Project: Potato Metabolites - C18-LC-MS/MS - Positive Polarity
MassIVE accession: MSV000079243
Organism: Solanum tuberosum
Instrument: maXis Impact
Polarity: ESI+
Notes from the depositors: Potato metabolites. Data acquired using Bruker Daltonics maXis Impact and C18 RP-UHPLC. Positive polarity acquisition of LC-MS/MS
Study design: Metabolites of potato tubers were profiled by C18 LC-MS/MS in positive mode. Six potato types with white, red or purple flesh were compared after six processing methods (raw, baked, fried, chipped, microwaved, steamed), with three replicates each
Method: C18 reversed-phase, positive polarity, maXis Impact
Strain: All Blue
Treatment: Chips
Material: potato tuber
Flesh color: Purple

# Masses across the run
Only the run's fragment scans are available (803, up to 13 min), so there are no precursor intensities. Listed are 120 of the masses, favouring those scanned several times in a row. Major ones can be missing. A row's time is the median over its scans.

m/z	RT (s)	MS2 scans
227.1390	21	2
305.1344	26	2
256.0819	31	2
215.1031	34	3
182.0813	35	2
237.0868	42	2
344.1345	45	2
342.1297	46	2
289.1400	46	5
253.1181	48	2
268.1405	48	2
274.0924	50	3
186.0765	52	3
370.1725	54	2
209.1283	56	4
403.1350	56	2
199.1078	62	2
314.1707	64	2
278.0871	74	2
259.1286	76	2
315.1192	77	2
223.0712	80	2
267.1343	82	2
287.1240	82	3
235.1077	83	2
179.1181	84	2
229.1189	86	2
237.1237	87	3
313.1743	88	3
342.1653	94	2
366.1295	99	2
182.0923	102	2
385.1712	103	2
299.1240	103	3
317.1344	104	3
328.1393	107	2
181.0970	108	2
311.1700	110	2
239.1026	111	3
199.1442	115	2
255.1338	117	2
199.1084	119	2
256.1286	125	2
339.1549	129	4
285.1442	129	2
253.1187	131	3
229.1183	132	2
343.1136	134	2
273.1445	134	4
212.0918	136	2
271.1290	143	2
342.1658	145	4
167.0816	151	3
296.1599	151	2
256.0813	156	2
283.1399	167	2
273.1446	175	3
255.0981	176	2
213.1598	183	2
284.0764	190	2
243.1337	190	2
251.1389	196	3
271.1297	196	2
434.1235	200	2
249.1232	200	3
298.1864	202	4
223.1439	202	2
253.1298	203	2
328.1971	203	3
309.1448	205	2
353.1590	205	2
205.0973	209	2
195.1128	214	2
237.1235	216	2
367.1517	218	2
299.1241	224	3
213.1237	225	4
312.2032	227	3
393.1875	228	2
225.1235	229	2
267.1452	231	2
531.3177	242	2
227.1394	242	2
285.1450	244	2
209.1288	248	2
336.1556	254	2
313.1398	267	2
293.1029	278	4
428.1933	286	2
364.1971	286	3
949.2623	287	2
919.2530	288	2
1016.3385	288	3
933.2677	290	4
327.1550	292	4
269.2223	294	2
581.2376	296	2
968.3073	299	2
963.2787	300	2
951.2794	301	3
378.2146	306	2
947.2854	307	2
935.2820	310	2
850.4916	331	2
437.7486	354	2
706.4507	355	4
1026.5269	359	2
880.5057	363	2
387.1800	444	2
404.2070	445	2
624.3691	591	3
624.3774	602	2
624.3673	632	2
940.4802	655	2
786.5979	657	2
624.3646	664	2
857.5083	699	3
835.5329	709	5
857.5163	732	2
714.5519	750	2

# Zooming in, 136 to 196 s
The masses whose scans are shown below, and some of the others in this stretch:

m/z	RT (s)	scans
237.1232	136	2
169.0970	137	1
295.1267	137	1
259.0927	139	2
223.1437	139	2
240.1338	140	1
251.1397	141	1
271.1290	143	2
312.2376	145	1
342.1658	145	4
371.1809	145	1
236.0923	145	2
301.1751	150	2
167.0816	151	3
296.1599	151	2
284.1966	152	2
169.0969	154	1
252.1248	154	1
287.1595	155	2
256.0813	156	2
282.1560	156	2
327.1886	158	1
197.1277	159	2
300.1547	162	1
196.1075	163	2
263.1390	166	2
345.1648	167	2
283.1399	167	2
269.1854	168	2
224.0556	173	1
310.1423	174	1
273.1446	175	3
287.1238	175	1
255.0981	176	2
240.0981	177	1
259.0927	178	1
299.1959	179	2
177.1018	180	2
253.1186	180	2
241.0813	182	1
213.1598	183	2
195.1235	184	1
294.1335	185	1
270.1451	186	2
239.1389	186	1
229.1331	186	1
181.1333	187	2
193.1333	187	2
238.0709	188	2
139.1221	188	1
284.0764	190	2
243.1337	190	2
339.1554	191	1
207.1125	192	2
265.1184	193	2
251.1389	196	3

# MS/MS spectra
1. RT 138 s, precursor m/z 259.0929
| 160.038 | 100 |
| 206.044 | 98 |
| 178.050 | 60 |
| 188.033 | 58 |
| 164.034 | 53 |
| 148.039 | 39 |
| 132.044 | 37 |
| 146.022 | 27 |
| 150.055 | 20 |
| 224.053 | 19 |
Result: Ion formula C10H15N2O6+; adduct and structure open.

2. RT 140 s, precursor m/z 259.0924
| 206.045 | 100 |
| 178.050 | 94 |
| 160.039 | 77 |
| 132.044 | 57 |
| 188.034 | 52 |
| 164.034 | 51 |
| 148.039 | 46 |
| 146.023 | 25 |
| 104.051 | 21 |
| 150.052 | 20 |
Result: Fragment formulas: 206.045 C10H8NO4+, 188.034 C10H6NO3+, 178.050 C9H8NO3+, 164.034 C8H6NO3+, 160.039 C9H6NO2+, 132.044 C8H6NO+. Ion formula C10H15N2O6+; adduct and structure open.

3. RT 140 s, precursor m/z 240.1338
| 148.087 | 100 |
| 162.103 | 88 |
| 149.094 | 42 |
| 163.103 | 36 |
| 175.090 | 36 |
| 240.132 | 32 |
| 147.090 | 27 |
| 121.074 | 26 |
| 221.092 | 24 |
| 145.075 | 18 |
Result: Ion formula probably C11H18N3O3+.

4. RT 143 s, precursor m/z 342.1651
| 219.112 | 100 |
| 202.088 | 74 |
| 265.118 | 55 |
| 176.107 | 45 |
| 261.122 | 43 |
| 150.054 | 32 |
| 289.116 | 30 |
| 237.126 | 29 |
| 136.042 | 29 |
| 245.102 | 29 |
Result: Ion formula probably C15H24N3O6+.

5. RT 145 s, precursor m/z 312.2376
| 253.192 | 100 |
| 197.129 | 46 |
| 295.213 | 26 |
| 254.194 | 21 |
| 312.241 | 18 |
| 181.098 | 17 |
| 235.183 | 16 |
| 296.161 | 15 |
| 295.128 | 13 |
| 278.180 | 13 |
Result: No formula scored well. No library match.

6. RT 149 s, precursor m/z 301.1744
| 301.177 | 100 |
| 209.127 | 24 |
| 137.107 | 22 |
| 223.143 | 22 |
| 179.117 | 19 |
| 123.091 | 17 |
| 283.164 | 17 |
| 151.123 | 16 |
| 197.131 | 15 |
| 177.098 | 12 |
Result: Losses from the precursor: H2O to 283.164. Small ions: 151.123 C9H15N2+, 137.107 C8H13N2+. Formula candidates: C14H25N2O5+, score 0.63. Top candidate: [M+H]+ of C14H24N2O5. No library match.

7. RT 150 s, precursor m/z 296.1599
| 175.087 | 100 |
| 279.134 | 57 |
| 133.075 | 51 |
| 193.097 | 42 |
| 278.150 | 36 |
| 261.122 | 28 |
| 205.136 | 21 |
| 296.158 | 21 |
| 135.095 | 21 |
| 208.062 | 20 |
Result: Losses from the precursor: NH3 to 279.134, H2O to 278.150, H2O + NH3 to 261.122. Ion C14H22N3O4+, likely [M+H]+ of C14H21N3O4; structure open.

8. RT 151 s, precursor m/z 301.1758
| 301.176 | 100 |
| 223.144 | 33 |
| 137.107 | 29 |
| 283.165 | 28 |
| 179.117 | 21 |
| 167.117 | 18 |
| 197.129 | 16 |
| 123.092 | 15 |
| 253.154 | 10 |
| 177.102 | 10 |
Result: Fragments: 223.144 C12H19N2O2+, 137.107 C8H13N2+. Formula C14H24N2O5 ([M+H]+), rings plus double bonds: 4. No structure assigned.

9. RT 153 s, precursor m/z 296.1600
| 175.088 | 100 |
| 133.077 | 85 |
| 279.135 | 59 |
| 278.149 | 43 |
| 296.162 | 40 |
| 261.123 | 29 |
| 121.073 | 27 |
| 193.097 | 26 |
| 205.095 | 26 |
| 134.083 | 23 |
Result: Ion C14H22N3O4+, likely [M+H]+ of C14H21N3O4; structure open.

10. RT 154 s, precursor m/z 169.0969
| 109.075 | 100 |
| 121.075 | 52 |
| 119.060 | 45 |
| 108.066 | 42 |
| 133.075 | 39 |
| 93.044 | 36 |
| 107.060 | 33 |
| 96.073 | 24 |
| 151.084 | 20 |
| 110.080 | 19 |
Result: Losses from the precursor: 2 H2O to 133.075, C2H4O2 to 109.075. Fragment formulas: 119.060 C7H7N2+, 109.075 C6H9N2+. Ion C8H13N2O2+, likely [M+H]+ of C8H12N2O2; structure open.

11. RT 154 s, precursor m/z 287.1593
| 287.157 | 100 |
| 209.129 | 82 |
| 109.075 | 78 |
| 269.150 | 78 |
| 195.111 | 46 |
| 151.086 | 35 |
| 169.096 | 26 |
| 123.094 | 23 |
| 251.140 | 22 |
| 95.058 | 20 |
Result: Formula C13H22N2O5 ([M+H]+), rings plus double bonds: 4. No structure assigned.

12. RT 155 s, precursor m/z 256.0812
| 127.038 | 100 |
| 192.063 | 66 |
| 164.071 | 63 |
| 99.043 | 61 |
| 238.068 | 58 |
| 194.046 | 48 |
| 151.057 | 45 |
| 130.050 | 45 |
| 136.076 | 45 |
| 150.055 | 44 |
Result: Ion formula C11H14NO6+; adduct and structure open.

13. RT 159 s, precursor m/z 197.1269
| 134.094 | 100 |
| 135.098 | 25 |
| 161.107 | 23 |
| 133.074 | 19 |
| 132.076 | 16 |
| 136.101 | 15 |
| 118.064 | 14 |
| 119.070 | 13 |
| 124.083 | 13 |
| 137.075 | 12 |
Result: Ion formula probably C10H17N2O2+. This scan alone may not settle the call. Much of the strong signal is not assigned to this ion.

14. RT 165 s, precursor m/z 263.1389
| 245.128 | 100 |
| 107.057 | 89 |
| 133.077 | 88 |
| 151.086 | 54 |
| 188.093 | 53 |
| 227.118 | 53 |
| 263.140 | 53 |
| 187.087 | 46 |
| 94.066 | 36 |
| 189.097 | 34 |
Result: Fragments: 245.128 C14H17N2O2+, 227.118 C14H15N2O+, 187.087 C11H11N2O+, 151.086 C8H11N2O+, 133.077 C8H9N2+, 94.066 C6H8N+. Ion formula probably C14H19N2O3+.

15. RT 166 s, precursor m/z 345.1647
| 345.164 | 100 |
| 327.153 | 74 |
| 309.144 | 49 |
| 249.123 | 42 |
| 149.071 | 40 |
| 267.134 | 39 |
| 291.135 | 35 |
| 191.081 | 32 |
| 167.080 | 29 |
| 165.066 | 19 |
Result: Losses from the precursor: H2O to 327.153, 2 H2O to 309.144. No formula scored well. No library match.

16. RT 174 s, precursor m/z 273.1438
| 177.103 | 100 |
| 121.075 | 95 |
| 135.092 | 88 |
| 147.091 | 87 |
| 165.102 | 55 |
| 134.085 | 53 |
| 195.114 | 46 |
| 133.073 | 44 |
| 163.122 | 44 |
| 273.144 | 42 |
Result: Ion C12H21N2O5+, likely [M+H]+ of C12H20N2O5; structure open. Likely class: Diazines.
Possible structures for C12H20N2O5 [M+H]+ (probability): 4-[5-(3,4-dihydroxybutyl)pyrazin-2-yl]butane-1,2,3-triol, OCC(O)CCc1cnc(CC(O)C(O)CO)cn1 18%; something else 82%

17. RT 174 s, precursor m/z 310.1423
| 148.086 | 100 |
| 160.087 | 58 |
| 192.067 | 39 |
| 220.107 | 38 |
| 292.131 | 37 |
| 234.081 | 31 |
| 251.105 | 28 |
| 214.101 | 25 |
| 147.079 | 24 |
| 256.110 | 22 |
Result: Losses from the precursor: H2O to 292.131, 3 H2O to 256.110. Formula candidates: C11H24N3O5S+, score 0.09. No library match.

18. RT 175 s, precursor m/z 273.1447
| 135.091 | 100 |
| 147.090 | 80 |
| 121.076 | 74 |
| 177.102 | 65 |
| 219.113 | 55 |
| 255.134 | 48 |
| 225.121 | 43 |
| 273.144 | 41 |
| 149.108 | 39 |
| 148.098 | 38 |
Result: Ion C12H21N2O5+, likely [M+H]+ of C12H20N2O5; structure open. Likely class: Diazines.
Possible structures for C12H20N2O5 [M+H]+ (probability): 4-[5-(3,4-dihydroxybutyl)pyrazin-2-yl]butane-1,2,3-triol, OCC(O)CCc1cnc(CC(O)C(O)CO)cn1 18%; something else 82%

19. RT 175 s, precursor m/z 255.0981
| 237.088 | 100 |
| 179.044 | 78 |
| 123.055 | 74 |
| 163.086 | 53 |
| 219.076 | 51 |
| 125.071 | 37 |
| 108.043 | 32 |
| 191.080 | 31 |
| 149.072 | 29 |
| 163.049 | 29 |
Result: Fragment formulas: 237.088 C11H13N2O4+, 179.044 C8H7N2O3+, 123.055 C6H7N2O+. Ion formula probably C11H15N2O5+.

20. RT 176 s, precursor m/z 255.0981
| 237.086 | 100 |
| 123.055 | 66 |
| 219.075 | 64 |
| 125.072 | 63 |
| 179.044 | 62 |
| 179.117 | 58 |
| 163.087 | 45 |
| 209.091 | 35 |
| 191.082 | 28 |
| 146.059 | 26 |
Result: Ion formula probably C11H15N2O5+.

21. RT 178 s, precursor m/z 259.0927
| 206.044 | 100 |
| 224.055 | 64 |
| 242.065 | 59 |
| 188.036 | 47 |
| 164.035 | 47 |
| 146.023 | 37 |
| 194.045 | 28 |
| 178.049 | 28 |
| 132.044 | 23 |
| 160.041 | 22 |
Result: Ion C10H15N2O6+, likely [M+NH4]+ of C10H11NO6; structure open.

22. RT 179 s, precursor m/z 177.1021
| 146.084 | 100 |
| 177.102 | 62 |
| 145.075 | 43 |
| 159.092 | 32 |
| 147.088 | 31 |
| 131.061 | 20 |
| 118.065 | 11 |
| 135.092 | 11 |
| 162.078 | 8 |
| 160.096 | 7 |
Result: Ion C10H13N2O+, likely [M+H]+ of C10H12N2O; structure open.

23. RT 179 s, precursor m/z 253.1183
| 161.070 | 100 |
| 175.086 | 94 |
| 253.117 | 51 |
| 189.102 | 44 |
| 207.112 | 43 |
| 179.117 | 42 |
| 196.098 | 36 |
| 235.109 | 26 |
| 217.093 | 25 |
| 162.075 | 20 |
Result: Fragment formulas: 207.112 C11H15N2O2+, 196.098 C10H14NO3+, 189.102 C11H13N2O+, 179.117 C10H15N2O+, 175.086 C10H11N2O+, 161.070 C9H9N2O+. Ion C12H17N2O4+, likely [M+H]+ of C12H16N2O4; structure open.
Possible structures for C12H16N2O4 [M+H]+ (probability): 3-ethyl-2,5-pyrazinedipropanoic acid, CCc1nc(CCC(=O)O)cnc1CCC(=O)O 41%; Cc1nc(CCC(=O)O)c(C)nc1CCC(=O)O 5%; something else 54%

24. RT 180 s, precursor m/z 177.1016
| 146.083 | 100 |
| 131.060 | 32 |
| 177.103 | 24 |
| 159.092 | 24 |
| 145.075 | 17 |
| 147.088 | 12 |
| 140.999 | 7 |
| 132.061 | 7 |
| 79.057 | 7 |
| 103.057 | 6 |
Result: Ion C10H13N2O+, likely [M+H]+ of C10H12N2O; structure open.

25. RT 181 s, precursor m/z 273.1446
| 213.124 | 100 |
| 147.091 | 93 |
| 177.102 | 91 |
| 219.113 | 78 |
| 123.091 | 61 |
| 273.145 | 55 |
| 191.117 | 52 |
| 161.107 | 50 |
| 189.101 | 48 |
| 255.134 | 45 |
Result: Ion C12H21N2O5+, likely [M+H]+ of C12H20N2O5; structure open. Likely class: Diazines.

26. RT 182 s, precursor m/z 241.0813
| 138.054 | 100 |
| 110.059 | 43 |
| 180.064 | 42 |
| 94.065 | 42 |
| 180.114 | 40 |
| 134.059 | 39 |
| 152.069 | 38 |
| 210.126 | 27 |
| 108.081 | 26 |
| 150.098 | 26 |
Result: Ion C10H13N2O5+, likely [M+H]+ of C10H12N2O5; structure open.

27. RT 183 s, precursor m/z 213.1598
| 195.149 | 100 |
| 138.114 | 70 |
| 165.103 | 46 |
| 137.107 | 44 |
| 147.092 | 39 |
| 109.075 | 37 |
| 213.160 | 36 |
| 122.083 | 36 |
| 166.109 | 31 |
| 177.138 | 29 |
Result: Ion formula C11H21N2O2+; adduct and structure open. Likely class: Azoles.

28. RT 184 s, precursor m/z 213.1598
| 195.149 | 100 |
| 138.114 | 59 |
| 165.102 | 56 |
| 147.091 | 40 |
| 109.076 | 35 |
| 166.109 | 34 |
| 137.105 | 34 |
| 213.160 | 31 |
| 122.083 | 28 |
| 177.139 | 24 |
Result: Ion formula C11H21N2O2+; adduct and structure open.

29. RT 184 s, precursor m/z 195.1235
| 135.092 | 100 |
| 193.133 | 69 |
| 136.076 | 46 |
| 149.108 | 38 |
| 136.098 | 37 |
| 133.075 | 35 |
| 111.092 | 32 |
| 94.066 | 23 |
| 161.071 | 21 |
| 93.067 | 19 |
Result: Small ions: 136.076 C8H10NO+, 111.092 C6H11N2+, 94.066 C6H8N+. No formula scored well. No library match.

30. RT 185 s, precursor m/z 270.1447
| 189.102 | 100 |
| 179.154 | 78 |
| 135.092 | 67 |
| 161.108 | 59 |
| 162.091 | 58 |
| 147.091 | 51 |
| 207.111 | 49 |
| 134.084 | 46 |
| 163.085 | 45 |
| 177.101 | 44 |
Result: Peaks explained: 189.102 C11H13N2O+, 179.154 C11H19N2+, 161.108 C10H13N2+, 135.092 C8H11N2+. Ion formula probably C12H20N3O4+.

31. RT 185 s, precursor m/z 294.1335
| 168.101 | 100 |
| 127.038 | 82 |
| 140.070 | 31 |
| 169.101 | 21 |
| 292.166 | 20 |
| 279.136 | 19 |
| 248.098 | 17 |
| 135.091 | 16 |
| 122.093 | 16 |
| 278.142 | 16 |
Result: Ion C15H20NO5+, likely [M+H]+ of C15H19NO5; structure open.

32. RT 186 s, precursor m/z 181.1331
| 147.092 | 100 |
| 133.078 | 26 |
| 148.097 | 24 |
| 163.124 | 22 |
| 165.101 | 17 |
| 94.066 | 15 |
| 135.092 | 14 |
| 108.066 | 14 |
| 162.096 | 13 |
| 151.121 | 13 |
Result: Losses from the precursor: H2O to 163.124, CH2O to 151.121, C2H6O to 135.092. Ion formula probably C10H17N2O+. The call may need more than this one scan.

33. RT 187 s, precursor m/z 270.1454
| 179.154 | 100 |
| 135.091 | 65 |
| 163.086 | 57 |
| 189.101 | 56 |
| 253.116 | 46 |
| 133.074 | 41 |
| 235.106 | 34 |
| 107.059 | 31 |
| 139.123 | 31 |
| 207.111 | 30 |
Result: Ion formula probably C12H20N3O4+.

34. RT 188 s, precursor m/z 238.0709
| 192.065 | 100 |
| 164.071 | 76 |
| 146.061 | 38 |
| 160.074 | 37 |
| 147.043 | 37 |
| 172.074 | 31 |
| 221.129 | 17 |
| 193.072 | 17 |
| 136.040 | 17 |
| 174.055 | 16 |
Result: Ion C11H12NO5+, likely [M+H]+ of C11H11NO5; structure open.

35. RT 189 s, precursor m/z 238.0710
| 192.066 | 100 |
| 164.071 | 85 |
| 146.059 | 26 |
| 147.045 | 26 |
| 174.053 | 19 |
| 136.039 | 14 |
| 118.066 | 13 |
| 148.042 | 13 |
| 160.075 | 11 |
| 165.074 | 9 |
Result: Assigned ions: 192.066 C10H10NO3+, 164.071 C9H10NO2+. Ion C11H12NO5+, likely [M+H]+ of C11H11NO5; structure open.

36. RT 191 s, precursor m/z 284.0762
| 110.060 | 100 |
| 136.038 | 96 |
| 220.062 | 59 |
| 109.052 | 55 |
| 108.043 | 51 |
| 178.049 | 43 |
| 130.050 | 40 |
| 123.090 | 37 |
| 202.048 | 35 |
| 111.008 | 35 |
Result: Ion formula probably C12H14NO7+.

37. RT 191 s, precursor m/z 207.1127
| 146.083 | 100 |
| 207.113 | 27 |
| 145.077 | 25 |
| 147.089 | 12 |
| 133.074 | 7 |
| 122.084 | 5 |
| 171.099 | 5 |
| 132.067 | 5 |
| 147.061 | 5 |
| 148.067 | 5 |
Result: Ion C11H15N2O2+, likely [M+H]+ of C11H14N2O2; structure open.

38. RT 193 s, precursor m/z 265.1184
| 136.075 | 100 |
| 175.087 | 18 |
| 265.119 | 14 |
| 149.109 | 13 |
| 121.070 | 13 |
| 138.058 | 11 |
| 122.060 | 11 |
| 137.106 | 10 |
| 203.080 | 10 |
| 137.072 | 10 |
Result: Ion C13H17N2O4+, likely [M+H]+ of C13H16N2O4; structure open.

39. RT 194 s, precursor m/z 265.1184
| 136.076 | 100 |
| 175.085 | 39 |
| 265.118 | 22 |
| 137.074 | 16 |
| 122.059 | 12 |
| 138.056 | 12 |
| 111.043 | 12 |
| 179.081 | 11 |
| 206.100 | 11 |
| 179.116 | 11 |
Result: Ion formula C13H17N2O4+; adduct and structure open.

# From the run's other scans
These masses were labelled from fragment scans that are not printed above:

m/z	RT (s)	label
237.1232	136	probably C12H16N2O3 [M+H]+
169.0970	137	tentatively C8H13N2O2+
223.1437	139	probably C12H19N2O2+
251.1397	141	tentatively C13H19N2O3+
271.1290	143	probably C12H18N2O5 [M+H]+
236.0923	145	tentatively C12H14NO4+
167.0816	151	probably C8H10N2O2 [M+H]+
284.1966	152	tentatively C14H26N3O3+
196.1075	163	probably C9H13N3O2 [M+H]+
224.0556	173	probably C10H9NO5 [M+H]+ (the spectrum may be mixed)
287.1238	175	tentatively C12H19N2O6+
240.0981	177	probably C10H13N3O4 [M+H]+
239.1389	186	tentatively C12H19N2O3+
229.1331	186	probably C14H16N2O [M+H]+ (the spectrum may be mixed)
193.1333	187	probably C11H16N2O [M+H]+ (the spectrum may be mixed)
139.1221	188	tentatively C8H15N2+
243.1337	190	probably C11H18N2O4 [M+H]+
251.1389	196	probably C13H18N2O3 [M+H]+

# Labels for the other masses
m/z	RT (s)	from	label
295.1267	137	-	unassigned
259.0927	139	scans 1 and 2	C10H15N2O6+
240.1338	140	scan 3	tentatively C11H18N3O3+
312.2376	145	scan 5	unassigned
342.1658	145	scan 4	tentatively C15H24N3O6+
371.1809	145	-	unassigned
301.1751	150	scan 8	probably C14H24N2O5 [M+H]+
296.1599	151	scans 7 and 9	probably C14H21N3O4 [M+H]+
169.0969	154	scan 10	probably C8H12N2O2 [M+H]+
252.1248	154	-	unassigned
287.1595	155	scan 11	probably C13H22N2O5 [M+H]+
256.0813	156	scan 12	C11H14NO6+
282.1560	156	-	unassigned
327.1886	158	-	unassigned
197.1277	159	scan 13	tentatively C10H17N2O2+ (the spectrum may be mixed)
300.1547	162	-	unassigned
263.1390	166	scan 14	tentatively C14H19N2O3+
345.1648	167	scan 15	unassigned
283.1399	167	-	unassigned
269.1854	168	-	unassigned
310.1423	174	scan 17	unassigned
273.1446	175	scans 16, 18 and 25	probably C12H20N2O5 [M+H]+
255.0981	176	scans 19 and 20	tentatively C11H15N2O5+
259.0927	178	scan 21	probably C10H11NO6 [M+NH4]+
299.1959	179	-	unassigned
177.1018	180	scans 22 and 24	probably C10H12N2O [M+H]+
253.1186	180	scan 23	probably C12H16N2O4 [M+H]+
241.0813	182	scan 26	probably C10H12N2O5 [M+H]+
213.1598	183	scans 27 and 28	C11H21N2O2+
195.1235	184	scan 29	unassigned
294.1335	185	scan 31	probably C15H19NO5 [M+H]+
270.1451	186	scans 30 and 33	tentatively C12H20N3O4+
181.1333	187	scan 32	tentatively C10H17N2O+
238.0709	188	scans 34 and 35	probably C11H11NO5 [M+H]+
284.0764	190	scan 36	tentatively C12H14NO7+
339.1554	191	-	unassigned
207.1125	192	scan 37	probably C11H14N2O2 [M+H]+
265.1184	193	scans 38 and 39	probably C13H16N2O4 [M+H]+